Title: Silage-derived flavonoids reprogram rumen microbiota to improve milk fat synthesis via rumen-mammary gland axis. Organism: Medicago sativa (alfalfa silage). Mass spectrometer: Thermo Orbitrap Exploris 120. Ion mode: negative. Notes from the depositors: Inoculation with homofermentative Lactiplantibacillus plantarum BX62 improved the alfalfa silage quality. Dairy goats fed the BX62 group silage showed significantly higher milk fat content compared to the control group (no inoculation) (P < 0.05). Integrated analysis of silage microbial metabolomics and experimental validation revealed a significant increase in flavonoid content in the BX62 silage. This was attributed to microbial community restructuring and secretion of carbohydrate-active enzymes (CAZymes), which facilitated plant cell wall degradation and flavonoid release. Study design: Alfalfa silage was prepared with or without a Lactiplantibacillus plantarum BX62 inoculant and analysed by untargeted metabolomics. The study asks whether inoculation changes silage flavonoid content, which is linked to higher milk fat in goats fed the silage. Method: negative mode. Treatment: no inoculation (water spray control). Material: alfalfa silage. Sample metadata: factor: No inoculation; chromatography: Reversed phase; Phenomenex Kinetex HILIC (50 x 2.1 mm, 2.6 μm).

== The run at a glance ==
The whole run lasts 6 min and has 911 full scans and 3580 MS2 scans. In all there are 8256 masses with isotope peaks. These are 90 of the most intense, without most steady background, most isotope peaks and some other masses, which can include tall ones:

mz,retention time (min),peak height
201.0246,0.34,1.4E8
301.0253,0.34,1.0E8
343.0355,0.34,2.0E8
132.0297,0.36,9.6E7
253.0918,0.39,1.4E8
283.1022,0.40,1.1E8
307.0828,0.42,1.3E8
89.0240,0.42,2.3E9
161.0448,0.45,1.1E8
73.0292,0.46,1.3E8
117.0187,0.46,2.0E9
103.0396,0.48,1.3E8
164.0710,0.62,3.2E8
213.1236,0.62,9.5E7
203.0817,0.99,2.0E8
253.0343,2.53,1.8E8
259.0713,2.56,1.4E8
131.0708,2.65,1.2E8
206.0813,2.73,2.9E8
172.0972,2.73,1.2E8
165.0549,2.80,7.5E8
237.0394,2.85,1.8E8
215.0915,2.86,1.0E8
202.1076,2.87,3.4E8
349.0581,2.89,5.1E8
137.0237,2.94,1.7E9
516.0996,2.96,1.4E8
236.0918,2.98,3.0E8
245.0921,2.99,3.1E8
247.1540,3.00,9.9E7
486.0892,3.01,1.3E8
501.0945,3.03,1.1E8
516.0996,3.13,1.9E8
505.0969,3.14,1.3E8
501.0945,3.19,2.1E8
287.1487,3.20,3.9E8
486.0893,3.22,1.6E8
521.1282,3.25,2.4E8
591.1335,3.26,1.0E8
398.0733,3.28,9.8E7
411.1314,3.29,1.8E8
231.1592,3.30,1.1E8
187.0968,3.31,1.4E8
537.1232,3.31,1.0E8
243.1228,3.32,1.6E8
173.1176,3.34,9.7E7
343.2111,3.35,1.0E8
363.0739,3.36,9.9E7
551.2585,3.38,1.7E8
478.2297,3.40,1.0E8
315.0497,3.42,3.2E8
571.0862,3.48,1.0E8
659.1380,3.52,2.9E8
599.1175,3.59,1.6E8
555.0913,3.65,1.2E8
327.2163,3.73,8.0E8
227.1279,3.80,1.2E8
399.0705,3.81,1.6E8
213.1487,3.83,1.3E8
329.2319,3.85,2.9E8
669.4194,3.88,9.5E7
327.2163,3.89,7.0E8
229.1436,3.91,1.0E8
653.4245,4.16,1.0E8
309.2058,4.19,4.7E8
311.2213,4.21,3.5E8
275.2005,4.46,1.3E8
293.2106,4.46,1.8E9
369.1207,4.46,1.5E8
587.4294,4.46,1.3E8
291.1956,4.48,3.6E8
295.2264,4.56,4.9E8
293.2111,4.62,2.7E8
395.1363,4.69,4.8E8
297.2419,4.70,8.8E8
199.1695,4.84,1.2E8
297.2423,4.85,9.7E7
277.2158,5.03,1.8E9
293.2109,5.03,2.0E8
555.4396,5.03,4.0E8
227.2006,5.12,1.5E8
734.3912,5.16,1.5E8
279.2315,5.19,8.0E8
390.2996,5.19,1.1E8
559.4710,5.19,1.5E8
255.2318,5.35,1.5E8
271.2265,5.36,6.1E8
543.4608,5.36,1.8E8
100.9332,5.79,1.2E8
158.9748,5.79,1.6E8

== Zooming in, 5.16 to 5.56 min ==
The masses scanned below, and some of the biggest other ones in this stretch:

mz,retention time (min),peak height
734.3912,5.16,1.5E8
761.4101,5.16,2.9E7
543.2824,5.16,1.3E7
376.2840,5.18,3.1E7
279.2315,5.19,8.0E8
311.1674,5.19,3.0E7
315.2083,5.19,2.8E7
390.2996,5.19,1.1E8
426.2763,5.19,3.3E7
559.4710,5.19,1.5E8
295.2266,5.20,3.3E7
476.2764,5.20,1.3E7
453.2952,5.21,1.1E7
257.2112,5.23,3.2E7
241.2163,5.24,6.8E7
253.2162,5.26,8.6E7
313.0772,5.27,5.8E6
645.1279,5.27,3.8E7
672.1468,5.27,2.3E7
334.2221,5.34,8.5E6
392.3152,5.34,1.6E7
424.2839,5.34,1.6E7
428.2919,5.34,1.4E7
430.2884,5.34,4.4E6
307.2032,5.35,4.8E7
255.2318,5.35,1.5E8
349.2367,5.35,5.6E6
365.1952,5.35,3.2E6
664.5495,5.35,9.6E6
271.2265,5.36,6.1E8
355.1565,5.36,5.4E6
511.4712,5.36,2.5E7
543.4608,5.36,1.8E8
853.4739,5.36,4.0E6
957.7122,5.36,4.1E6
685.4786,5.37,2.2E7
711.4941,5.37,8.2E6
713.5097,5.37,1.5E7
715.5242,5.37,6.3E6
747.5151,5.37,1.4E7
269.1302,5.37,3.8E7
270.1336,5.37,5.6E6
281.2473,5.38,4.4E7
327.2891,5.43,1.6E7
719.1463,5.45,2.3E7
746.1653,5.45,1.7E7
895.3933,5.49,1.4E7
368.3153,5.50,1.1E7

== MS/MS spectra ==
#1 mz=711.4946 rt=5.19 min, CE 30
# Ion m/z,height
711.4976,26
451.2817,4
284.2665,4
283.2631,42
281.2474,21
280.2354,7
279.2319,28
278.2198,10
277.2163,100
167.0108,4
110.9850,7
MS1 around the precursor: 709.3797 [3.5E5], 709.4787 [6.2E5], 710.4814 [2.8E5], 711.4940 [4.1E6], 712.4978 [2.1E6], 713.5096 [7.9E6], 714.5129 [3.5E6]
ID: C40H72O8P-; most likely C40H73O8P as [M-H]-. No structure assigned. (p = 1.00). Likely class: Glycerophospholipids.
Peaks:
  711.4976: precursor
  451.2817: C22H44O7P-
  283.2631: C18H35O2-
  281.2474: C18H33O2-
  279.2319: C18H31O2-
  277.2163: C18H29O2-
  167.0108: C4H8O5P-
  110.9850: CH4O4P-

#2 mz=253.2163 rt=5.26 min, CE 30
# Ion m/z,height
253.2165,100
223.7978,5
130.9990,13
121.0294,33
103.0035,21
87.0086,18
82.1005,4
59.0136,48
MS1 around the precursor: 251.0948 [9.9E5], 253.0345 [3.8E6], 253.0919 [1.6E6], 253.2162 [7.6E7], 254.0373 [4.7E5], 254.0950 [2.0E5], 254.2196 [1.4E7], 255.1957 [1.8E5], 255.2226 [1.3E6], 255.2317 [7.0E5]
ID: Ion formula C16H29O2-; adduct and structure open. Possibly formed in the source.

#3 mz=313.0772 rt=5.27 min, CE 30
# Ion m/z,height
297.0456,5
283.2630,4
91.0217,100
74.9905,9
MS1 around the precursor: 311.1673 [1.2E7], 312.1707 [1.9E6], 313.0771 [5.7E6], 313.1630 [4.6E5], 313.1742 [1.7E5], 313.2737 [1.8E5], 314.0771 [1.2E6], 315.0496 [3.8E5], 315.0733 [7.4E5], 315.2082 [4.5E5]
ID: Candidate ion formulas, none certain: C11H21O6S2- 0.08. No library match.

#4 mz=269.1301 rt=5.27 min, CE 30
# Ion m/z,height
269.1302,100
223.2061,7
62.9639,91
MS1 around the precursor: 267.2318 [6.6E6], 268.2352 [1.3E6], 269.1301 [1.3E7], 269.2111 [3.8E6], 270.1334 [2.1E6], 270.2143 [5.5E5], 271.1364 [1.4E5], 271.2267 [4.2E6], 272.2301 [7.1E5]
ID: C14H22O3P-; most likely C14H23O3P as [M-H]-. No structure assigned. (p = 0.90) Likely class: Benzene and substituted derivatives.

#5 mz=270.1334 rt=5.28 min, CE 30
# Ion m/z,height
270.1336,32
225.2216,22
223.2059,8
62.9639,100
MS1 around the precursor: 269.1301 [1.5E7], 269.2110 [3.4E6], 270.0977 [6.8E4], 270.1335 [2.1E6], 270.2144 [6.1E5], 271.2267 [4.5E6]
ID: C14H22O3P-; most likely C14H23O3P as [M-H]-. No structure assigned. (p = 0.84) Likely class: Benzene and substituted derivatives. What was isolated is the M+1 isotope of that ion.

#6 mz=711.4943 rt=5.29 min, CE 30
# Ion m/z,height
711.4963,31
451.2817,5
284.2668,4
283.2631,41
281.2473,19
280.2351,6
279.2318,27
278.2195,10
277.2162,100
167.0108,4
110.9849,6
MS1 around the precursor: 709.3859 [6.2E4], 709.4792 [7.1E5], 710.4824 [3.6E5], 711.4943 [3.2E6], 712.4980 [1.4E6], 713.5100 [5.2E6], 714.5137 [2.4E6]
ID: C40H72O8P-; most likely C40H73O8P as [M-H]-. No structure assigned. (p = 1.00). Likely class: Glycerophospholipids.
Peaks:
  711.4963: precursor
  451.2817: C22H44O7P-
  283.2631: C18H35O2-
  281.2473: C18H33O2-
  279.2318: C18H31O2-
  277.2162: C18H29O2-
  167.0108: C4H8O5P-
  110.9849: CH4O4P-

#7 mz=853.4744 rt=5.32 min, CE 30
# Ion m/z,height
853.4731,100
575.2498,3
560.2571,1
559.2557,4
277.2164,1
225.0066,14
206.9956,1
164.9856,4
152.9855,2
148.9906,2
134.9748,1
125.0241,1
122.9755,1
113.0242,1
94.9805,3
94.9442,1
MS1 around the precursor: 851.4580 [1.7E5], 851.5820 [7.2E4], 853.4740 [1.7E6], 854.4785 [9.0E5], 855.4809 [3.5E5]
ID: Small ions: 125.0241 C6H5O3-, 113.0242 C5H5O3-. No formula scored well. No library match.

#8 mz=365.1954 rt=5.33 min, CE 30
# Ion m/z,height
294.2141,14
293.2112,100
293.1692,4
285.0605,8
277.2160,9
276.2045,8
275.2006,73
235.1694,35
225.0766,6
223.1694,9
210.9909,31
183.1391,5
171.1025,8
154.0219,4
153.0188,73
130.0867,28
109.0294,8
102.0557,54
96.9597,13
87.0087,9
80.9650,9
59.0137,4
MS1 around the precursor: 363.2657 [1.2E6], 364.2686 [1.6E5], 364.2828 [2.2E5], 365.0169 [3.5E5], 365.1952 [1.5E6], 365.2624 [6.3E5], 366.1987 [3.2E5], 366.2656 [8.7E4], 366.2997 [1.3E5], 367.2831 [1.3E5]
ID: C20H29O6-; most likely C20H30O6 as [M-H]-. No structure assigned. (p = 0.77).
Peaks:
  293.2112: C18H29O3- loss of C2O3
  277.2160: C18H29O2- loss of C2O4
  275.2006: C18H27O2- loss of C2H2O4
  235.1694: C15H23O2-
  225.0766: C11H13O5-
  223.1694: C14H23O2-
  183.1391: C11H19O2-
  171.1025: C9H15O3-
  153.0188: C7H5O4-
  109.0294: C6H5O2-
  87.0087: C3H3O3-
  59.0137: C2H3O2-

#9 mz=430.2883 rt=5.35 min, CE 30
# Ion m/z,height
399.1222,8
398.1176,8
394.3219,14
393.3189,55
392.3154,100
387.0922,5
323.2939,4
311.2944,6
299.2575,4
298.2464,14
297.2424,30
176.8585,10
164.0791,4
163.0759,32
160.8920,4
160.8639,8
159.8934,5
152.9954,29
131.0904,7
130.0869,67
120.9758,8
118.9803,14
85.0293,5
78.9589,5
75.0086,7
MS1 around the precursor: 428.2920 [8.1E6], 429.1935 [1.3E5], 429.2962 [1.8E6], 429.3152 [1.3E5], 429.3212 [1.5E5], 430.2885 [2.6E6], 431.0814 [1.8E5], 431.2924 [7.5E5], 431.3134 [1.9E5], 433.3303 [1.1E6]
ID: Small ions: 130.0869 C6H12NO2-, 85.0293 C4H5O2-, 75.0086 C2H3O3-. No formula scored well. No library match.

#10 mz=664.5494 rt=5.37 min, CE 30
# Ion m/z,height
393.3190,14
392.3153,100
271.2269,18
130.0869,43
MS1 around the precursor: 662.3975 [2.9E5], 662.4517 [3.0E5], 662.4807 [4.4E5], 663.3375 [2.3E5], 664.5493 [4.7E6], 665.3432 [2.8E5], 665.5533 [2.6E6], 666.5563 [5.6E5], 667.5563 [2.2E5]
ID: Best ion formula, uncertain: C40H74NO6-. (p = 0.51).
Peaks:
  392.3153: C24H42NO3-
  271.2269: C16H31O3-
  130.0869: C6H12NO2-

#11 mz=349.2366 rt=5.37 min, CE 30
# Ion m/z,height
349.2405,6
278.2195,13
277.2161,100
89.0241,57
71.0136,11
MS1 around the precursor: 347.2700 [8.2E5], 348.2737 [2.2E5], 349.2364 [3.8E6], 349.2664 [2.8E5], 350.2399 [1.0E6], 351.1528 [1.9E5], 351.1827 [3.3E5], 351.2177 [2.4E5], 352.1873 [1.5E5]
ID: A weak lead: FA 16:3 ester of 3-hydroxypentanoic acid, C21H34O4, [M-H]-. (p = 0.51).
Peaks:
  349.2405: precursor
  277.2161: C18H29O2- loss of C3H4O2
  89.0241: C3H5O3-
  71.0136: C3H3O2-

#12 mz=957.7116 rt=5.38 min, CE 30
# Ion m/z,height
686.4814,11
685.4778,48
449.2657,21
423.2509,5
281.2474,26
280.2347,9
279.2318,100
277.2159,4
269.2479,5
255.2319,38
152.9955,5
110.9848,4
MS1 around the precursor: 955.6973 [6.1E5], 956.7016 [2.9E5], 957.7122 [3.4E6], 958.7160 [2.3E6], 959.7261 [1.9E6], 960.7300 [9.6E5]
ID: Best ion formula, uncertain: C54H102O11P-. (p = 0.59).
Peaks:
  685.4778: C38H70O8P-
  449.2657: C22H42O7P-
  423.2509: C20H40O7P-
  281.2474: C18H33O2-
  279.2318: C18H31O2-
  277.2159: C18H29O2-
  269.2479: C17H33O2-
  255.2319: C16H31O2-
  152.9955: C3H6O5P-
  110.9848: CH4O4P-

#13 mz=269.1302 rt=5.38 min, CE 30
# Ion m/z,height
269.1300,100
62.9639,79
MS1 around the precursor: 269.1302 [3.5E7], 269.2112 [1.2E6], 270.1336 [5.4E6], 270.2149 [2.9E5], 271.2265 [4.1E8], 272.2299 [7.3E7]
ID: C14H22O3P-; most likely C14H23O3P as [M-H]-. No structure assigned. (p = 0.90) Likely class: Benzene and substituted derivatives.

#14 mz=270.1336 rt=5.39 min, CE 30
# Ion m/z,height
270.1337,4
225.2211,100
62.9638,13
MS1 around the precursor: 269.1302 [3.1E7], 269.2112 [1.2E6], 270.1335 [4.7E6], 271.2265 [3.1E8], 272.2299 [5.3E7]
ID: Ion formula C14H22O3P-; adduct and structure open. What was isolated is the M+1 isotope of that ion.

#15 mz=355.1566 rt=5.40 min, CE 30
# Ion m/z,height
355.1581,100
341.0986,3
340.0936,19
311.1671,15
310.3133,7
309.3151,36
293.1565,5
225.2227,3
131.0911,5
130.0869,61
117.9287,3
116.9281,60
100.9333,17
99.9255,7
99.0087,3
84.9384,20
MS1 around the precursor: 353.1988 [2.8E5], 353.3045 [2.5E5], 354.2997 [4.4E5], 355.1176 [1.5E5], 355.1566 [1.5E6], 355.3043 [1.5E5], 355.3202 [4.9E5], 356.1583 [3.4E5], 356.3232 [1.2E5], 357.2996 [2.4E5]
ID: Best ion formula, uncertain: C18H27O5S-. This ion alone may not settle the call.

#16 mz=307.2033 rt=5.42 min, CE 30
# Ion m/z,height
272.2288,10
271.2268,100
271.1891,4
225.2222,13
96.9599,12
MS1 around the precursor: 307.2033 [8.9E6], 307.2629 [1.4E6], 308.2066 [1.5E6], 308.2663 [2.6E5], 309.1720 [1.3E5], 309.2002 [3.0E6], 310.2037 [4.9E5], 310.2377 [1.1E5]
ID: [M+Cl]- of C16H32O3; a weak lead is hydroxyhexadecanoate, CCCCCCCCCCCCCCC(O)C(=O)O or something close to it. (p = 0.56). Likely class: Fatty Acyls.
Candidates for C16H32O3 [M+Cl]-, with the chance of each:
  0.28 hydroxyhexadecanoate, CCCCCCCCCCCCCCC(O)C(=O)O
  0.09 7-hydroxyhexadecanoic acid, CCCCCCCCCC(O)CCCCCC(=O)O
  0.09 16-hydroxypalmitic acid, O=C(O)CCCCCCCCCCCCCCCO
  0.54 something else
Peaks:
  271.2268: C16H31O3- loss of HCl
  225.2222: C15H29O- loss of CH3ClO2

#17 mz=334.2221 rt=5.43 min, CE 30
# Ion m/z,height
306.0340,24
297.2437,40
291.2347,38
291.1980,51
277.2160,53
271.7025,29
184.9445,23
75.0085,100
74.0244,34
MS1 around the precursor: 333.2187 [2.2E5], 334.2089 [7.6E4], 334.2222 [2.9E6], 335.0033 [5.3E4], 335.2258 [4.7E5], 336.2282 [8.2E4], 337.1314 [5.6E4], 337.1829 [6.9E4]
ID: Appears at about the same time as scan 16, and together they fit one molecule, C16H32O3, as [M+Cl]- there and [M+NO3]- here. That would make the ion C16H32NO6-.

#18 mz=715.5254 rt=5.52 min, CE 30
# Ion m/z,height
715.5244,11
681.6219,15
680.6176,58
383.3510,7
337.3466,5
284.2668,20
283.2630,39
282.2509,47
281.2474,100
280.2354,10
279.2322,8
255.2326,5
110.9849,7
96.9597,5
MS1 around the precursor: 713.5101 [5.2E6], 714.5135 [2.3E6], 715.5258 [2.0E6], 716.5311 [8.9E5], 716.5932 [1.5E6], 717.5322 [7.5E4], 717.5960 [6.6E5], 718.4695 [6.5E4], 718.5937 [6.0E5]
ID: [M-H]- of C40H77O8P; a weak lead is CCCCCCCCC=CCCCCCCCCCC(=O)OC(COC(=O)CCCCCCCCCCCCCCC)COP(=O)(O)OC or something close to it.

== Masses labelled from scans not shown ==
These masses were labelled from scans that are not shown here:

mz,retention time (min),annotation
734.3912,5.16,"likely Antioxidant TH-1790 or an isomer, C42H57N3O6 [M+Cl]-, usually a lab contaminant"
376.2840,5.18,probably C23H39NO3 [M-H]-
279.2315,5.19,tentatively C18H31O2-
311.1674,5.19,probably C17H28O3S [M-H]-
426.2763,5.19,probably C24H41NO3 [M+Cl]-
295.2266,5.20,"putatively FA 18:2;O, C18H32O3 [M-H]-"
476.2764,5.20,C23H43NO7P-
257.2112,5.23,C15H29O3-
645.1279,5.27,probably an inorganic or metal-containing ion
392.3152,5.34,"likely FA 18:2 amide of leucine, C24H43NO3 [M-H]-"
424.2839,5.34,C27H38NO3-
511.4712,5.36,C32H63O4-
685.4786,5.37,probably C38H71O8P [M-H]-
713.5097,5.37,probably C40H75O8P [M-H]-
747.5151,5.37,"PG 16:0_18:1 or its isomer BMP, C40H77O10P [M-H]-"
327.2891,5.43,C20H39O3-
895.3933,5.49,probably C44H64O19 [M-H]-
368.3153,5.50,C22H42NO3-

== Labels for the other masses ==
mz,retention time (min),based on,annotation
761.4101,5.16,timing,"probably [M+NO3]- of the molecule that gives 734.3912 (likely Antioxidant TH-1790 or an isomer), usually a lab contaminant"
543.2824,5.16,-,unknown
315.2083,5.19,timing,probably [M+Cl]- of the molecule that gives 279.2315 (tentatively C18H32O2)
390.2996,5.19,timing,probably [M-H]- of the molecule that gives 426.2763 (C24H41NO3)
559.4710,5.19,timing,probably [2M-H]- of the molecule that gives 279.2315 (tentatively C18H32O2)
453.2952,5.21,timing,probably [M+NO3]- of the molecule that gives 426.2763 (C24H41NO3)
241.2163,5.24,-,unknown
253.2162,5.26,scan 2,probably C16H29O2-
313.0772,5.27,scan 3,unknown
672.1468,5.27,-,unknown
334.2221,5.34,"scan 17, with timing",probably [M+NO3]- of the molecule that gives 307.2032 (tentatively hydroxyhexadecanoate or an isomer)
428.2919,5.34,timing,probably [M+Cl]- of the molecule that gives 392.3152 (likely FA 18:2 amide of leucine)
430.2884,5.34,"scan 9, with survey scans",probably an isotope peak of 428.2919
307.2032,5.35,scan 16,"tentatively hydroxyhexadecanoate or an isomer, C16H32O3 [M+Cl]-"
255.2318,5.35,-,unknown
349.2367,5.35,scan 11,"tentatively FA 16:3 ester of 3-hydroxypentanoic acid, C21H34O4 [M-H]-"
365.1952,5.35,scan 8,probably C20H30O6 [M-H]-
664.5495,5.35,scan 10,tentatively C40H74NO6-
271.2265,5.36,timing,probably [M-H]- of the molecule that gives 307.2032 (tentatively hydroxyhexadecanoate or an isomer)
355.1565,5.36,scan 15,tentatively C18H27O5S-
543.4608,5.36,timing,probably [2M-H]- of the molecule that gives 307.2032 (tentatively hydroxyhexadecanoate or an isomer)
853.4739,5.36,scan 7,unknown
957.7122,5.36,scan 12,tentatively C54H102O11P-
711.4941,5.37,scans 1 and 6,probably C40H73O8P [M-H]-
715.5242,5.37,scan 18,"tentatively CCCCCCCCC=CCCCCCCCCCC(=O)OC(COC(=O)CCCCCCCCCCCCCCC)COP(=O)(O)OC or an isomer, C40H77O8P [M-H]-"
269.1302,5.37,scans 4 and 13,probably C14H23O3P [M-H]-
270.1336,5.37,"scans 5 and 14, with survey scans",probably an isotope peak of 269.1302
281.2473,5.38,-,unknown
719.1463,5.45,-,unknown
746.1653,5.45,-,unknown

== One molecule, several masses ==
- At 5.16 min, 2 masses probably come from one molecule, likely Antioxidant TH-1790 or an isomer (C42H57N3O6), usually a lab contaminant: 734.3912 [M+Cl]- and 761.4101 [M+NO3]-.
- At 5.19 min, 3 masses probably come from one molecule, C24H41NO3: 426.2763 [M+Cl]-, 390.2996 [M-H]- and 453.2952 [M+NO3]-.
- At 5.19 min, 3 masses probably come from one molecule, C18H32O2: 279.2315 [M-H]-, 315.2083 [M+Cl]- and 559.4710 [2M-H]-.
- At 5.34 min, 2 masses probably come from one molecule, likely FA 18:2 amide of leucine (C24H43NO3): 392.3152 [M-H]- and 428.2919 [M+Cl]-.
- At 5.35 min, 4 masses probably come from one molecule, tentatively hydroxyhexadecanoate or an isomer (C16H32O3): 307.2032 [M+Cl]-, 271.2265 [M-H]-, 334.2221 [M+NO3]- and 543.4608 [2M-H]-.